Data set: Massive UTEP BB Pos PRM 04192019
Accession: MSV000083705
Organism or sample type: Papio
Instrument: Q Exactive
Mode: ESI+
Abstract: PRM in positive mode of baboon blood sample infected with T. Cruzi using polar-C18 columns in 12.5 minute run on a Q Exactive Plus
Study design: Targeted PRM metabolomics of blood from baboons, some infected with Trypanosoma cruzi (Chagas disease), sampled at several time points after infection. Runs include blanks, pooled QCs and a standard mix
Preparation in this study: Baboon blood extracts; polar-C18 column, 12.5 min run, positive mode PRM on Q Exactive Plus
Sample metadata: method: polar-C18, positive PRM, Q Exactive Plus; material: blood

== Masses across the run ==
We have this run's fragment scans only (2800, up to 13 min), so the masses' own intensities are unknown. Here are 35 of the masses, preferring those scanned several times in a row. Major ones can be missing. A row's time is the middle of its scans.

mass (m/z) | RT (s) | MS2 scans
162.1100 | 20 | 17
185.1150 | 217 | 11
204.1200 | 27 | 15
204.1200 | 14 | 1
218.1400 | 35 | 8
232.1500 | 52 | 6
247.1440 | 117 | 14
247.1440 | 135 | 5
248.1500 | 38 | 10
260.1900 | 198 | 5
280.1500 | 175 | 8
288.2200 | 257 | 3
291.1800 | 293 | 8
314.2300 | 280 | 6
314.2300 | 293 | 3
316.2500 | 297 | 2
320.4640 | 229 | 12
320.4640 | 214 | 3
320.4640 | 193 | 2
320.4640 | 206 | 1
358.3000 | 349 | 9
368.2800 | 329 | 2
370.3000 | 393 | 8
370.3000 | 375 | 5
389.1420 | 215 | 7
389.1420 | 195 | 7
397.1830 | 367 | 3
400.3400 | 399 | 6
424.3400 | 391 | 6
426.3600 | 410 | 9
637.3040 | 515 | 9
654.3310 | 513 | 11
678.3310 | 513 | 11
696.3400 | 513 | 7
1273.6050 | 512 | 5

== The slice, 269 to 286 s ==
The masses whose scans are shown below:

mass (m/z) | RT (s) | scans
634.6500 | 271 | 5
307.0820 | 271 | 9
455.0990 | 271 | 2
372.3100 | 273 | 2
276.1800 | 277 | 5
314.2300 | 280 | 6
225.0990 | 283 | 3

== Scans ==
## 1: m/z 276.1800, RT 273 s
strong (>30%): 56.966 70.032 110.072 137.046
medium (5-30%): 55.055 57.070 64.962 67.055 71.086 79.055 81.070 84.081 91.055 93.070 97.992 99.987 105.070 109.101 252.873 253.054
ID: Tentative composition C13H26NO5+. The call may need more than this one scan. Confidence 0.54.
Fragment ions: 137.046 C4H9O5+ (loss of C9H17N); 109.101 C8H13+ (loss of C5H13NO5); 105.070 C8H9+; 93.070 C7H9+; 91.055 C7H7+; 84.081 C5H10N+ (loss of C8H16O5); 81.070 C6H9+ (loss of C7H17NO5); 79.055 C6H7+; 71.086 C5H11+; 67.055 C5H7+; 57.070 C4H9+; 55.055 C4H7+

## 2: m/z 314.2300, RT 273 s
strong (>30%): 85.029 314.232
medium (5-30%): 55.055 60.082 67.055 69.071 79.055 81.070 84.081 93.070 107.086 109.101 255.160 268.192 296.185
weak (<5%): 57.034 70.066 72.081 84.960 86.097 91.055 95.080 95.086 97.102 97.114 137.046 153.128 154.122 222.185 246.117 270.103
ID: Tentative composition C17H32NO4+. Confidence 0.76.
Fragment ions: 314.232 C17H32NO4+ (precursor); 268.192 C15H26NO3+ (loss of C2H6O); 255.160 C14H23O4+ (loss of C3H9N); 222.185 C14H24NO+ (loss of C3H8O3); 153.128 C10H17O+ (loss of C7H15NO3); 109.101 C8H13+; 107.086 C8H11+; 95.086 C7H11+; 93.070 C7H9+; 91.055 C7H7+; 86.097 C5H12N+; 85.029 C4H5O2+; 84.081 C5H10N+; 81.070 C6H9+; 79.055 C6H7+; 69.071 C5H9+; 67.055 C5H7+; 60.082 C3H10N+; 57.034 C3H5O+; 55.055 C4H7+

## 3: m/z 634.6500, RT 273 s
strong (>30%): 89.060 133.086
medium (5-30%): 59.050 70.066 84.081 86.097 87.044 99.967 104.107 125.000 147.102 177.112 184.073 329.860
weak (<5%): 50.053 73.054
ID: Fragments with one fitting formula: 104.107 C5H14NO+, 89.060 C4H9O2+, 87.044 C4H7O2+, 86.097 C5H12N+, 84.081 C5H10N+, 70.066 C4H8N+, 59.050 C3H7O+.

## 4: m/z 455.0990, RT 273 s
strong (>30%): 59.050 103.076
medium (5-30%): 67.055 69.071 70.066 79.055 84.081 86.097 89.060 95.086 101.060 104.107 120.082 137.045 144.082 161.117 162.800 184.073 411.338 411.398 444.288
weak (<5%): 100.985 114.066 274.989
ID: Fragments with one fitting formula: 144.082 C10H10N+, 120.082 C8H10N+, 104.107 C5H14NO+, 95.086 C7H11+, 89.060 C4H9O2+, 86.097 C5H12N+, 84.081 C5H10N+, 79.055 C6H7+, 70.066 C4H8N+, 69.071 C5H9+, 67.055 C5H7+, 59.050 C3H7O+.

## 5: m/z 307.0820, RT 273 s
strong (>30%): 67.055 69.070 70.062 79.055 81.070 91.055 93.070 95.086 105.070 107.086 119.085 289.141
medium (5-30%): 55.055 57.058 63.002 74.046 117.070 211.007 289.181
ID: Tentative composition C16H11N4O3+. The call may need more than this one scan.

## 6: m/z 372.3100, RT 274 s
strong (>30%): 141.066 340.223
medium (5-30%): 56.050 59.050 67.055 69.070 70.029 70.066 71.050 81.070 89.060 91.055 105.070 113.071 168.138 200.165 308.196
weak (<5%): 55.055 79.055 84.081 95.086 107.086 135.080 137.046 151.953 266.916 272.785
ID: Tentative composition C21H42NO4+. A better scan would help confirm this.

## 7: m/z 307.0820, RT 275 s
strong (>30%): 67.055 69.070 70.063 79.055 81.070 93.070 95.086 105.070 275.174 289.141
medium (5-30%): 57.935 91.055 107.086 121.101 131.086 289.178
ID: Tentative composition C16H11N4O3+. The call may need more than this one scan.

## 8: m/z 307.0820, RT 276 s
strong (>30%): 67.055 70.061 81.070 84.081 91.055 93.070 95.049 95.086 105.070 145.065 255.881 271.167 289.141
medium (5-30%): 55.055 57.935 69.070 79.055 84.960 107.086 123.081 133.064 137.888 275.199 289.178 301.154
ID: Tentative composition C16H11N4O3+. The call may need more than this one scan.

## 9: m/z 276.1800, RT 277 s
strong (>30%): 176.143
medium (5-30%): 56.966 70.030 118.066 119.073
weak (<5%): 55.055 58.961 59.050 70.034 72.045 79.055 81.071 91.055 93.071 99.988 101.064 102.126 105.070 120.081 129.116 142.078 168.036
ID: Tentative composition C13H26NO5+. A better scan would help confirm this. Confidence 0.80.
Fragment ions: 176.143 C12H18N+; 118.066 C8H8N+; 70.030 C3H4NO+

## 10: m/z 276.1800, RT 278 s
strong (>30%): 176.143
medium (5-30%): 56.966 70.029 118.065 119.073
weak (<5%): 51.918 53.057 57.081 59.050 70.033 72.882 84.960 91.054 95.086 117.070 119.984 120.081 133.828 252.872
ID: Tentative composition C13H26NO5+. A better scan would help confirm this. Confidence 0.83.
Fragment ions: 176.143 C12H18N+; 118.065 C8H8N+; 70.029 C3H4NO+

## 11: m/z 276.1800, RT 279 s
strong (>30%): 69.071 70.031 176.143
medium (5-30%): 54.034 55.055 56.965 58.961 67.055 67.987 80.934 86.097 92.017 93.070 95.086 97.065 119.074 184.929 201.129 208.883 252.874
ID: Tentative composition C13H26NO5+. A better scan would help confirm this. Confidence 0.81.
Fragment ions: 176.143 C12H18N+; 97.065 C6H9O+ (loss of C7H17NO4); 95.086 C7H11+ (loss of C6H15NO5); 93.070 C7H9+; 86.097 C5H12N+ (loss of C8H14O5); 69.071 C5H9+; 67.055 C5H7+; 55.055 C4H7+; 54.034 C3H4N+

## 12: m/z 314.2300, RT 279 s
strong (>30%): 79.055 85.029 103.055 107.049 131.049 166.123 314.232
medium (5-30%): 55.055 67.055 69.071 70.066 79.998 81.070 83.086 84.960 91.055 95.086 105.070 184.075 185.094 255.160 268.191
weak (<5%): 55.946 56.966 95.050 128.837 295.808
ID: Tentative composition C17H32NO4+. A better scan would help confirm this. Confidence 0.64.
Fragment ions: 314.232 C17H32NO4+ (precursor); 268.191 C15H26NO3+ (loss of C2H6O); 255.160 C14H23O4+ (loss of C3H9N); 166.123 C10H16NO+ (loss of C7H16O3); 131.049 C9H7O+; 107.049 C7H7O+; 105.070 C8H9+; 103.055 C8H7+; 95.086 C7H11+; 95.050 C6H7O+; 91.055 C7H7+; 85.029 C4H5O2+; 83.086 C6H11+; 81.070 C6H9+; 79.055 C6H7+; 70.066 C4H8N+; 69.071 C5H9+; 67.055 C5H7+; 55.055 C4H7+

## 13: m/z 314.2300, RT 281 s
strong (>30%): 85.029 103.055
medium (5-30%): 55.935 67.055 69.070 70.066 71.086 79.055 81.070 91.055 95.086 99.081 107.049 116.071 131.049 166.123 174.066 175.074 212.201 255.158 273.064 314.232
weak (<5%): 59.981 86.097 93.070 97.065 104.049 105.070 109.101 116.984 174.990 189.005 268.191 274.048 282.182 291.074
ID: Tentative composition C17H32NO4+. A better scan would help confirm this. Confidence 0.72.
Fragment ions: 314.232 C17H32NO4+ (precursor); 268.191 C15H26NO3+ (loss of C2H6O); 255.158 C14H23O4+ (loss of C3H9N); 212.201 C13H26NO+ (loss of C4H6O3); 166.123 C10H16NO+ (loss of C7H16O3); 131.049 C9H7O+; 116.071 C5H10NO2+ (loss of C12H22O2); 107.049 C7H7O+; 105.070 C8H9+; 103.055 C8H7+; 99.081 C6H11O+; 95.086 C7H11+; 93.070 C7H9+; 91.055 C7H7+; 85.029 C4H5O2+; 81.070 C6H9+; 79.055 C6H7+; 71.086 C5H11+; 70.066 C4H8N+; 69.070 C5H9+; 67.055 C5H7+

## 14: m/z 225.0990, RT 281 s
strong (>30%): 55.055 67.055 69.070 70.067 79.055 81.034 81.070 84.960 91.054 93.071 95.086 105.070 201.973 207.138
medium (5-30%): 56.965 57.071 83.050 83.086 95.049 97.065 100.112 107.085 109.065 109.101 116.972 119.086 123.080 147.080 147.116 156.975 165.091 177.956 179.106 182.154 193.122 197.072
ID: Fragments with one fitting formula: 119.086 C9H11+, 100.112 C6H14N+, 95.086 C7H11+, 93.071 C7H9+, 91.054 C7H7+, 83.086 C6H11+, 81.070 C6H9+, 79.055 C6H7+, 70.067 C4H8N+, 69.070 C5H9+, 67.055 C5H7+, 57.071 C4H9+, 55.055 C4H7+.

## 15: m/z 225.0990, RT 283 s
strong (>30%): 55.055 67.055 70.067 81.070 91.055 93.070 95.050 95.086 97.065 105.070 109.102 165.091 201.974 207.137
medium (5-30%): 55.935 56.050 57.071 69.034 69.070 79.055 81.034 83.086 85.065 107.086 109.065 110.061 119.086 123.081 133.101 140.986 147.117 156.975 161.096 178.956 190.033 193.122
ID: Fragments with one fitting formula: 119.086 C9H11+, 109.102 C8H13+, 105.070 C8H9+, 95.086 C7H11+, 93.070 C7H9+, 91.055 C7H7+, 83.086 C6H11+, 81.070 C6H9+, 79.055 C6H7+, 69.070 C5H9+, 67.055 C5H7+, 57.071 C4H9+, 56.050 C3H6N+, 55.055 C4H7+.

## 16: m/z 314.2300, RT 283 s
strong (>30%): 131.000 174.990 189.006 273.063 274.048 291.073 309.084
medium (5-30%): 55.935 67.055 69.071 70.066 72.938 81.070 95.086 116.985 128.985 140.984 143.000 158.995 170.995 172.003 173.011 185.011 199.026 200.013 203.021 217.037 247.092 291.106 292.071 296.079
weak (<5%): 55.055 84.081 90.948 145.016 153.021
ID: Tentative composition C17H32NO4+. A better scan would help confirm this. Some main peaks are unassigned, so the spectrum may be mixed.

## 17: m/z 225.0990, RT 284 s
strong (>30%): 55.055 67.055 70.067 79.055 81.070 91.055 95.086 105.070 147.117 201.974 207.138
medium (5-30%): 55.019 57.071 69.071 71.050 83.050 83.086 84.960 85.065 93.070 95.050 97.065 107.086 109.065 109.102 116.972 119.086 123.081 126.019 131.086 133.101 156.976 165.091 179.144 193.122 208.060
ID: Fragments with one fitting formula: 131.086 C10H11+, 126.019 C5H4NO3+, 109.102 C8H13+, 107.086 C8H11+, 105.070 C8H9+, 95.086 C7H11+, 93.070 C7H9+, 91.055 C7H7+, 83.086 C6H11+, 81.070 C6H9+, 79.055 C6H7+, 69.071 C5H9+, 67.055 C5H7+, 57.071 C4H9+, 55.055 C4H7+, 55.019 C3H3O+.

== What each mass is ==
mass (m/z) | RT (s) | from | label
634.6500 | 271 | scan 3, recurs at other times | unassigned (perhaps background, or a peak's tail)
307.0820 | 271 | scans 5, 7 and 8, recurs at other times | tentatively C16H11N4O3+ (perhaps background, or a peak's tail)
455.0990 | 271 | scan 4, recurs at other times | unassigned (perhaps background, or a peak's tail)
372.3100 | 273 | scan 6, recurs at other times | tentatively C21H42NO4+ (perhaps background, or a peak's tail)
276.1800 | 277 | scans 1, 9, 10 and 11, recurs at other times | tentatively C13H26NO5+ (perhaps background, or a peak's tail)
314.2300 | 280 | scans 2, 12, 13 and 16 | tentatively C17H32NO4+
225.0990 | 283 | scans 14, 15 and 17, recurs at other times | unassigned (perhaps background, or a peak's tail)